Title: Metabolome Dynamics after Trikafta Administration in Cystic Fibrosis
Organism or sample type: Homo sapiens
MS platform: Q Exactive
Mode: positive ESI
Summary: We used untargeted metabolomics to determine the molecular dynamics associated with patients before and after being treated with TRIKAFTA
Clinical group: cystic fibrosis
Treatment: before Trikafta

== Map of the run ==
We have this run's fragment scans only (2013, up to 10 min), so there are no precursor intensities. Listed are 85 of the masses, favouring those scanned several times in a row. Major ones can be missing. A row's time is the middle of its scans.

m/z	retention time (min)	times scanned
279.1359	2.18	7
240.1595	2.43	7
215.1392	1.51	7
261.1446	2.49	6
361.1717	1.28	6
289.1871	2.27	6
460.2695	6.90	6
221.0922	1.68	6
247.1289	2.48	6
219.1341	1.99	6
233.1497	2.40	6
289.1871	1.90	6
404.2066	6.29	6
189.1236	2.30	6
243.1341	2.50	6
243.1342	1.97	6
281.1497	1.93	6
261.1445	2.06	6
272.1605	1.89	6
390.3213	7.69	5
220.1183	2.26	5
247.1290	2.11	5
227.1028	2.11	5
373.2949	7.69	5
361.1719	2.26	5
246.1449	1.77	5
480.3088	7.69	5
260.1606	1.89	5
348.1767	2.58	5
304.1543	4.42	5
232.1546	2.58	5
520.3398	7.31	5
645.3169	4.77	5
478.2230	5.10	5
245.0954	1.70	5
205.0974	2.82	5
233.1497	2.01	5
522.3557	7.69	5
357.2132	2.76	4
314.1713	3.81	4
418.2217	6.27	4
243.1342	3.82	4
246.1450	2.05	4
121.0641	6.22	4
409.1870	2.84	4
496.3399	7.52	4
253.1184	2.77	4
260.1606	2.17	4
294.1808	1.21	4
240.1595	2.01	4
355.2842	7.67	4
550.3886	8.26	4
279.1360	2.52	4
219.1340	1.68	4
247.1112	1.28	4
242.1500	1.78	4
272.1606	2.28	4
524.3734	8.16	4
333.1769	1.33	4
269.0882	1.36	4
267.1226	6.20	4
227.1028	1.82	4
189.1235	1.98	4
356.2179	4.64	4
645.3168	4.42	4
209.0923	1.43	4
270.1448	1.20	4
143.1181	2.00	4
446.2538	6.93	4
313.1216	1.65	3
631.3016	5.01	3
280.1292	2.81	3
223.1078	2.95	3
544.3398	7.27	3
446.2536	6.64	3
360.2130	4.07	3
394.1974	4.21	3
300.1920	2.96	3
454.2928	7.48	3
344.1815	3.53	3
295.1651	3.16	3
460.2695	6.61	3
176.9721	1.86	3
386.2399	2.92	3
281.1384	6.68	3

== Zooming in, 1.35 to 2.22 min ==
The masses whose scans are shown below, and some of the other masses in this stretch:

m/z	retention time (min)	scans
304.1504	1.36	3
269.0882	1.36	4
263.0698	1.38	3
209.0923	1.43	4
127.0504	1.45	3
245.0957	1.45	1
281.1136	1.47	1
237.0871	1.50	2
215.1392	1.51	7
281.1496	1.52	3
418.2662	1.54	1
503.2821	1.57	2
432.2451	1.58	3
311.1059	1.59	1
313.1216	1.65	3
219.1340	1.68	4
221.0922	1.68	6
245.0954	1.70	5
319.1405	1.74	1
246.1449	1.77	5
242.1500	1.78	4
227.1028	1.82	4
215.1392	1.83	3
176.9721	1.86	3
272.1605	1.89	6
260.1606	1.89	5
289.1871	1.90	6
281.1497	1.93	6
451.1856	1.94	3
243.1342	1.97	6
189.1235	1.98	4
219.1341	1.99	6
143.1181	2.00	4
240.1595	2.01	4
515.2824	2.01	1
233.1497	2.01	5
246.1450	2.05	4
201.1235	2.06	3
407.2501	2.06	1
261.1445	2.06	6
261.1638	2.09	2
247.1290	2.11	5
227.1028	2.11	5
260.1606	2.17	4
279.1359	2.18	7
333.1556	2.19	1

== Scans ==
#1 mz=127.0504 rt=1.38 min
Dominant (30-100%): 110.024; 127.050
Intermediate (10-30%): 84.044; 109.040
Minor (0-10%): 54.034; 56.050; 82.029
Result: [M+H]+, C5H6N2O2, Cc1cnc(O)nc1O, Thymine [level 2].
Peak assignments: m/z 127.050 C5H7N2O2+ (precursor); m/z 110.024 C5H4NO2+ (loss of NH3); m/z 109.040 C5H5N2O+ (loss of H2O); m/z 84.044 C4H6NO+ (loss of HNCO); m/z 82.029 C4H4NO+ (loss of CH3NO); m/z 56.050 C3H6N+ (loss of C2HNO2); m/z 54.034 C3H4N+ (loss of C2H3NO2)

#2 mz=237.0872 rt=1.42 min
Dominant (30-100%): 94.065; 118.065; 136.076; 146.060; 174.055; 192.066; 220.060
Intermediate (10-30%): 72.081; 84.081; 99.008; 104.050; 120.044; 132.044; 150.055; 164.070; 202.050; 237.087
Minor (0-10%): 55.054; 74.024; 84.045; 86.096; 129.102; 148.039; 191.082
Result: [M+H]+, C11H12N2O4, NC(CC(=O)c1ccccc1NC=O)C(=O)O, Formylkynurenine [level 2].
Peak assignments: m/z 237.087 C11H13N2O4+ (precursor); m/z 220.060 C11H10NO4+ (loss of NH3); m/z 202.050 C11H8NO3+ (loss of H2O + NH3); m/z 192.066 C10H10NO3+ (loss of CH3NO); m/z 191.082 C10H11N2O2+ (loss of CH2O2); m/z 174.055 C10H8NO2+ (loss of CH5NO2); m/z 164.070 C9H10NO2+ from *CC(=O)c1ccccc1NC=O; m/z 150.055 C8H8NO2+ from *C(=O)c1ccccc1NC=O; m/z 148.039 C8H6NO2+ from *C(=O)c1ccccc1NC=O; m/z 146.060 C9H8NO+ (loss of C2H5NO3); m/z 136.076 C8H10NO+ (loss of C3H3NO3); m/z 132.044 C8H6NO+ (loss of C3H7NO3); m/z 120.044 C7H6NO+ from *c1ccccc1NC=O; m/z 118.065 C8H8N+ (loss of C3H5NO4); m/z 104.050 C7H6N+ (loss of C4H7NO4); m/z 99.008 C4H3O3+ (loss of C7H10N2O); m/z 94.065 C6H8N+ (loss of C5H5NO4); m/z 84.081 C5H10N+ (loss of C6H3NO4); m/z 74.024 C2H4NO2+ (loss of C9H9NO2)

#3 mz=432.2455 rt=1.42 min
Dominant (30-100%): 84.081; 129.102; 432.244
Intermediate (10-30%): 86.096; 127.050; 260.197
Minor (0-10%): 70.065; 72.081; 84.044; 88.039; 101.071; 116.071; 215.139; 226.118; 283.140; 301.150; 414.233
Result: C18H34N5O7+; most likely C18H33N5O7 as [M+H]+. No structure assigned.
Peak assignments: m/z 432.244 C18H34N5O7+ (precursor); m/z 301.150 C12H21N4O5+ (loss of C6H13NO2); m/z 283.140 C12H19N4O4+ (loss of C6H15NO3); m/z 260.197 C12H26N3O3+ (loss of C6H8N2O4); m/z 226.118 C10H16N3O3+; m/z 215.139 C10H19N2O3+; m/z 129.102 C6H13N2O+; m/z 127.050 C5H7N2O2+; m/z 116.071 C5H10NO2+; m/z 101.071 C4H9N2O+; m/z 88.039 C3H6NO2+; m/z 86.096 C5H12N+; m/z 84.081 C5H10N+; m/z 84.044 C4H6NO+; m/z 72.081 C4H10N+; m/z 70.065 C4H8N+

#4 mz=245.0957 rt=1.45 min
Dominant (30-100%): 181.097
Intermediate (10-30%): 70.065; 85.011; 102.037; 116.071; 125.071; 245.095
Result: C10H17N2O3S+; most likely C10H16N2O3S as [M+H]+. No structure assigned.
Peak assignments: m/z 245.095 C10H17N2O3S+ (precursor); m/z 181.097 C9H13N2O2+ (loss of CH4OS); m/z 125.071 C6H9N2O+ (loss of C4H8O2S); m/z 116.071 C5H10NO2+ (loss of C5H7NOS); m/z 102.037 C4H8NS+ (loss of C6H9NO3); m/z 85.011 C4H5S+ (loss of C6H12N2O3); m/z 70.065 C4H8N+ (loss of C6H9NO3S)

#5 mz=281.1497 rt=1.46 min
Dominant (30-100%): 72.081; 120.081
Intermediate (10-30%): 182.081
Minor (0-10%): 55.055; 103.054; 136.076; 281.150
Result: [M+H]+ of C14H20N2O4; probably Val-Tyr, CC(C)C(N)C(=O)NC(Cc1ccc(O)cc1)C(=O)O or a near isomer.
Peak assignments: m/z 281.150 C14H21N2O4+ (precursor); m/z 182.081 C9H12NO3+ (loss of C5H9NO); m/z 136.076 C8H10NO+ (loss of C6H11NO3); m/z 120.081 C8H10N+ (loss of C6H11NO4); m/z 103.054 C8H7+ (loss of C6H14N2O4); m/z 72.081 C4H10N+; m/z 55.055 C4H7+

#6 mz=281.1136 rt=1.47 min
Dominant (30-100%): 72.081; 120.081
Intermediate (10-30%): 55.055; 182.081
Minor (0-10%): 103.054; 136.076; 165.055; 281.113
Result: Best formula C13H16N2O5 as [M+H]+; not identified further.
Peak assignments: m/z 281.113 C13H17N2O5+ (precursor); m/z 182.081 C9H12NO3+ (loss of C4H5NO2); m/z 165.055 C9H9O3+ (loss of C4H8N2O2); m/z 136.076 C8H10NO+ (loss of C5H7NO4); m/z 120.081 C8H10N+ (loss of C5H7NO5); m/z 103.054 C8H7+ (loss of C5H10N2O5); m/z 72.081 C4H10N+; m/z 55.055 C4H7+

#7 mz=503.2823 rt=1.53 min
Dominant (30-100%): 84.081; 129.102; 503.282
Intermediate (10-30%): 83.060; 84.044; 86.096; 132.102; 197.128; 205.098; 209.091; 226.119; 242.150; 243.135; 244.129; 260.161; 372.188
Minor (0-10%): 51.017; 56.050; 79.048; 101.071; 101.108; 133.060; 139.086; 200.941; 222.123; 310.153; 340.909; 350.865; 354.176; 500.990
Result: C21H39N6O8+; most likely C21H38N6O8 as [M+H]+. No structure assigned.
Peak assignments: m/z 503.282 C21H39N6O8+ (precursor); m/z 372.188 C15H26N5O6+ (loss of C6H13NO2); m/z 354.176 C15H24N5O5+ (loss of C6H15NO3); m/z 260.161 C11H22N3O4+; m/z 244.129 C10H18N3O4+; m/z 242.150 C11H20N3O3+; m/z 226.119 C10H16N3O3+; m/z 222.123 C11H16N3O2+; m/z 209.091 C10H13N2O3+; m/z 205.098 C11H13N2O2+; m/z 197.128 C10H17N2O2+; m/z 139.086 C7H11N2O+; m/z 133.060 C4H9N2O3+; m/z 132.102 C6H14NO2+; m/z 129.102 C6H13N2O+; m/z 101.108 C5H13N2+; m/z 101.071 C4H9N2O+; m/z 86.096 C5H12N+; m/z 84.081 C5H10N+; m/z 84.044 C4H6NO+; m/z 83.060 C4H7N2+; m/z 56.050 C3H6N+
Ranked candidates for C21H38N6O8 [M+H]+: CC(C)CC(NC(=O)C(CCC(N)=O)NC(=O)C(CCCCN)NC(=O)C(N)CC(=O)O)C(=O)O (in silico) 12%; other 88%

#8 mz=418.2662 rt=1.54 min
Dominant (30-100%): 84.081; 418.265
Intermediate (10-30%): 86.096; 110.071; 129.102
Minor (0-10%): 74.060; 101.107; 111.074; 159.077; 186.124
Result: C18H36N5O6+; most likely C18H35N5O6 as [M+H]+. No structure assigned.
Peak assignments: m/z 418.265 C18H36N5O6+ (precursor); m/z 186.124 C8H16N3O2+; m/z 159.077 C6H11N2O3+; m/z 129.102 C6H13N2O+; m/z 110.071 C5H8N3+; m/z 101.107 C5H13N2+; m/z 86.096 C5H12N+; m/z 84.081 C5H10N+; m/z 74.060 C3H8NO+
Ranked candidates for C18H35N5O6 [M+H]+: CC(C)CC(NC(=O)C(NC(=O)CNC(=O)C(N)CCCCN)C(C)O)C(=O)O (in silico) 7%; CCC(C)C(NC(=O)C(NC(=O)CNC(=O)C(N)CCCCN)C(C)O)C(=O)O (in silico) 3%; other 90%

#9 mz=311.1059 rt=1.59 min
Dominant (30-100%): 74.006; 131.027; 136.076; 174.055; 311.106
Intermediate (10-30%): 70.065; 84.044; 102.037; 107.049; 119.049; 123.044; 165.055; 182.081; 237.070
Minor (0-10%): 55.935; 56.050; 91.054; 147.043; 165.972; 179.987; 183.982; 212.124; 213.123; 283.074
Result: Ion formula probably C14H19N2O4S+.
Peak assignments: m/z 311.106 C14H19N2O4S+ (precursor); m/z 283.074 C12H15N2O4S+ (loss of C2H4); m/z 237.070 C11H13N2O2S+ (loss of C3H6O2); m/z 213.123 C10H17N2O3+ (loss of C4H2OS); m/z 182.081 C9H12NO3+ (loss of C5H7NOS); m/z 174.055 C10H8NO2+ (loss of C4H11NO2S); m/z 165.055 C9H9O3+ (loss of C5H10N2OS); m/z 147.043 C9H7O2+ (loss of C5H12N2O2S); m/z 136.076 C8H10NO+ (loss of C6H9NO3S); m/z 131.027 C4H7N2OS+ (loss of C10H12O3); m/z 123.044 C7H7O2+ (loss of C7H12N2O2S); m/z 119.049 C8H7O+ (loss of C6H12N2O3S); m/z 107.049 C7H7O+; m/z 102.037 C4H8NS+; m/z 91.054 C7H7+; m/z 84.044 C4H6NO+; m/z 74.006 C2H4NS+; m/z 70.065 C4H8N+; m/z 56.050 C3H6N+

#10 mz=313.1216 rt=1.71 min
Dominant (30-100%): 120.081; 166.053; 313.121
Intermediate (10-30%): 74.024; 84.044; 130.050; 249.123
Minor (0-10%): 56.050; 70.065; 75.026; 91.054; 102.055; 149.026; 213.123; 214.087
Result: [M+H]+ of C14H20N2O4S; a weak lead is CS(=O)CCC(NC(=O)C(N)Cc1ccccc1)C(=O)O or something close to it.
Peak assignments: m/z 313.121 C14H21N2O4S+ (precursor); m/z 249.123 C13H17N2O3+ (loss of CH4OS); m/z 214.087 C13H12NO2+; m/z 213.123 C10H17N2O3+ (loss of C4H4OS); m/z 166.053 C5H12NO3S+ (loss of C9H9NO); m/z 149.026 C5H9O3S+ (loss of C9H12N2O); m/z 130.050 C5H8NO3+ (loss of C9H13NOS); m/z 120.081 C8H10N+ (loss of C6H11NO4S); m/z 102.055 C4H8NO2+; m/z 91.054 C7H7+; m/z 84.044 C4H6NO+; m/z 74.024 C2H4NO2+; m/z 70.065 C4H8N+; m/z 56.050 C3H6N+

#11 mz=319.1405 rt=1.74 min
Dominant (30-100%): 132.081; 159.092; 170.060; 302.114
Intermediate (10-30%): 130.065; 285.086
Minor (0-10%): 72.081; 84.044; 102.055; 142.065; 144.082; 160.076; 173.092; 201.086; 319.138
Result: [M+H]+ of C15H18N4O4; probably Trp-Asn, NC(=O)CC(NC(=O)C(N)Cc1c[nH]c2ccccc12)C(=O)O or a near isomer.
Peak assignments: m/z 319.138 C15H19N4O4+ (precursor); m/z 302.114 C15H16N3O4+ (loss of NH3); m/z 201.086 C8H13N2O4+ (loss of C7H6N2); m/z 173.092 C7H13N2O3+ (loss of C8H6N2O); m/z 170.060 C11H8NO+ (loss of C4H11N3O3); m/z 160.076 C10H10NO+ (loss of C5H9N3O3); m/z 159.092 C10H11N2+ (loss of C5H8N2O4); m/z 144.082 C10H10N+ (loss of C5H9N3O4); m/z 142.065 C10H8N+ (loss of C5H11N3O4); m/z 132.081 C9H10N+ (loss of C6H9N3O4); m/z 130.065 C9H8N+ (loss of C6H11N3O4); m/z 102.055 C4H8NO2+; m/z 84.044 C4H6NO+; m/z 72.081 C4H10N+

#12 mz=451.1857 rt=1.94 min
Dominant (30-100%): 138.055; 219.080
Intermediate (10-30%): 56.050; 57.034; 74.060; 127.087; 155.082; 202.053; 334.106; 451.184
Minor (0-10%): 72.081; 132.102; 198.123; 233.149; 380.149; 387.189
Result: Fragments with one fitting formula: 155.082 C7H11N2O2+, 138.055 C7H8NO2+, 127.087 C6H11N2O+, 74.060 C3H8NO+, 72.081 C4H10N+, 57.034 C3H5O+, 56.050 C3H6N+.

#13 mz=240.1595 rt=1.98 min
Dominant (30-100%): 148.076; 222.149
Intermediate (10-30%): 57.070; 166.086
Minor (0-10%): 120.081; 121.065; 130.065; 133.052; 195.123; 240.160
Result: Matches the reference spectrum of Salbutamol. Formula C13H21NO3, ion [M+H]+, structure CC(C)(C)NCC(O)c1ccc(O)c(CO)c1.
Peak assignments: m/z 240.160 C13H22NO3+ (precursor); m/z 222.149 C13H20NO2+ (loss of H2O); m/z 166.086 C9H12NO2+ (loss of C4H10O); m/z 130.065 C9H8N+; m/z 121.065 C8H9O+ (loss of C5H13NO2); m/z 57.070 C4H9+ from *C(C)(C)C

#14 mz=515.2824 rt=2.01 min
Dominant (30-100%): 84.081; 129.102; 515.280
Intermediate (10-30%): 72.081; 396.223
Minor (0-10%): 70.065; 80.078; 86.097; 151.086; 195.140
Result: Ranked ion formulas (unconfirmed): C22H39N6O8+ 0.10. Fragments with one fitting formula: 129.102 C6H13N2O+, 86.097 C5H12N+, 84.081 C5H10N+, 72.081 C4H10N+, 70.065 C4H8N+. Possible markers: 84.081 (lysine or pipecolate immonium).

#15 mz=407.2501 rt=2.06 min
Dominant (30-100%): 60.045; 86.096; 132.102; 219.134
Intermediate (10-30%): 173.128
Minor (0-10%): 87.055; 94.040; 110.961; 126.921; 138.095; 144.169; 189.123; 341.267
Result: Ion formula probably C17H35N4O7+.
Peak assignments: m/z 219.134 C9H19N2O4+ (loss of C8H16N2O3); m/z 189.123 C8H17N2O3+; m/z 173.128 C8H17N2O2+; m/z 132.102 C6H14NO2+; m/z 94.040 C4H4N3+; m/z 87.055 C3H7N2O+; m/z 86.096 C5H12N+; m/z 60.045 C2H6NO+

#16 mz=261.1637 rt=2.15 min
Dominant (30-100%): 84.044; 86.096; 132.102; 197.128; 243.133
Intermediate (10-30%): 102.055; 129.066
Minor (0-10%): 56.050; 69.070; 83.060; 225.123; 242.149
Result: C11H22N3O4+; most likely C11H21N3O4 as [M+H]+. No structure assigned. The selected precursor is its M+1 isotope peak.

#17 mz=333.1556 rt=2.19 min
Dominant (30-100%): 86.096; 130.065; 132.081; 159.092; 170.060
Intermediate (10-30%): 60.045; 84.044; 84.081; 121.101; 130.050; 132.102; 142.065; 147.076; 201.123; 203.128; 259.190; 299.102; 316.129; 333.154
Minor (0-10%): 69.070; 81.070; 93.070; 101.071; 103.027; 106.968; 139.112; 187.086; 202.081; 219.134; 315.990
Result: [M+H]+ of C16H20N4O4; a weak lead is tryptophylglutamine, NC(=O)CCC(NC(=O)C(N)Cc1c[nH]c2ccccc12)C(=O)O or something close to it.
Peak assignments: m/z 333.154 C16H21N4O4+ (precursor); m/z 316.129 C16H18N3O4+ (loss of NH3); m/z 201.123 C9H17N2O3+ (loss of C7H4N2O); m/z 187.086 C11H11N2O+ (loss of C5H10N2O3); m/z 170.060 C11H8NO+ (loss of C5H13N3O3); m/z 159.092 C10H11N2+ (loss of C6H10N2O4); m/z 147.076 C5H11N2O3+ (loss of C11H10N2O); m/z 142.065 C10H8N+ (loss of C6H13N3O4); m/z 139.112 C9H15O+ (loss of C7H6N4O3); m/z 132.102 C6H14NO2+; m/z 132.081 C9H10N+; m/z 130.065 C9H8N+; m/z 130.050 C5H8NO3+; m/z 121.101 C9H13+; m/z 101.071 C4H9N2O+; m/z 93.070 C7H9+; m/z 86.096 C5H12N+; m/z 84.081 C5H10N+; m/z 84.044 C4H6NO+; m/z 81.070 C6H9+; m/z 69.070 C5H9+; m/z 60.045 C2H6NO+

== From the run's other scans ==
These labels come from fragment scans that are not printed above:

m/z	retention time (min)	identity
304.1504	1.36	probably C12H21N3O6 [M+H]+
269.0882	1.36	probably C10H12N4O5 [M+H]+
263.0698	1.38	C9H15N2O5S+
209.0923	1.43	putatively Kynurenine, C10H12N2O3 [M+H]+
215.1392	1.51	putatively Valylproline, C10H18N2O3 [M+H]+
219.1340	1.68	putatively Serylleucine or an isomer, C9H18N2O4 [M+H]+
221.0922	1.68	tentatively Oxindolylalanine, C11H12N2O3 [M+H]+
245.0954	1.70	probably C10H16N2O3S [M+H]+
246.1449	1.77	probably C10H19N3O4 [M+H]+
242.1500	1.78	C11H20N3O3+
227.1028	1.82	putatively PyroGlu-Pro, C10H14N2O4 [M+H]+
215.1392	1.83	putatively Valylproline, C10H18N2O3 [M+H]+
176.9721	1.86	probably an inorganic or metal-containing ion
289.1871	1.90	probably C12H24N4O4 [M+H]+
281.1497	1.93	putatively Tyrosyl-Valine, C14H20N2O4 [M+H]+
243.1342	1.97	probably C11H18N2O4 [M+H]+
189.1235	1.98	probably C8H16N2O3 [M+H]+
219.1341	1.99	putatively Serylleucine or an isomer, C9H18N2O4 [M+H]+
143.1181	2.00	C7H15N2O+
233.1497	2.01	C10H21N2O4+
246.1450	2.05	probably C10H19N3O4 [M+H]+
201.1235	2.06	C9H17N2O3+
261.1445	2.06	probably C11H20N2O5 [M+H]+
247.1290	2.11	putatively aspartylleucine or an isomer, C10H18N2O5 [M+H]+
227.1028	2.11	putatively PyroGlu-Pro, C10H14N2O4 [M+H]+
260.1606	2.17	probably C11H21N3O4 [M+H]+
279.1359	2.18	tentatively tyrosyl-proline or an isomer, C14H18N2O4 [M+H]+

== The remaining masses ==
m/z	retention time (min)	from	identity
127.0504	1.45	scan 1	putatively Thymine, C5H6N2O2 [M+H]+
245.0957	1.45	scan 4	probably C10H16N2O3S [M+H]+
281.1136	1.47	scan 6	probably C13H16N2O5 [M+H]+
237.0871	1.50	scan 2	putatively Formylkynurenine, C11H12N2O4 [M+H]+
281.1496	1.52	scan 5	likely Val-Tyr or an isomer, C14H20N2O4 [M+H]+
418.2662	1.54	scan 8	probably C18H35N5O6 [M+H]+
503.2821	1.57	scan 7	probably C21H38N6O8 [M+H]+
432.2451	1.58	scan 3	probably C18H33N5O7 [M+H]+
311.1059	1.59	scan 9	tentatively C14H19N2O4S+
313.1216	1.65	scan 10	tentatively CS(=O)CCC(NC(=O)C(N)Cc1ccccc1)C(=O)O or an isomer, C14H20N2O4S [M+H]+
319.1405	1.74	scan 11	likely Trp-Asn or an isomer, C15H18N4O4 [M+H]+
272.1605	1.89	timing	probably [M+H-NH3]+ of the molecule that gives 289.1871 (C12H24N4O4)
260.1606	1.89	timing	probably [M+NH4]+ of the molecule that gives 243.1342 (C11H18N2O4)
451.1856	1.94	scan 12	unlabelled
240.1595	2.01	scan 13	putatively Salbutamol, C13H21NO3 [M+H]+
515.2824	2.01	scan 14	unlabelled
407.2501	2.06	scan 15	tentatively C17H35N4O7+
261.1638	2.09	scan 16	perhaps an isotope peak of C11H22N3O4+
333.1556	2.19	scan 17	tentatively tryptophylglutamine or an isomer, C16H20N4O4 [M+H]+

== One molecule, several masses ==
- At 1.90 min, 2 masses probably come from one molecule, C12H24N4O4: 289.1871 [M+H]+ and 272.1605 [M+H-NH3]+.
- At 1.97 min, 2 masses probably come from one molecule, C11H18N2O4: 243.1342 [M+H]+ and 260.1606 [M+NH4]+.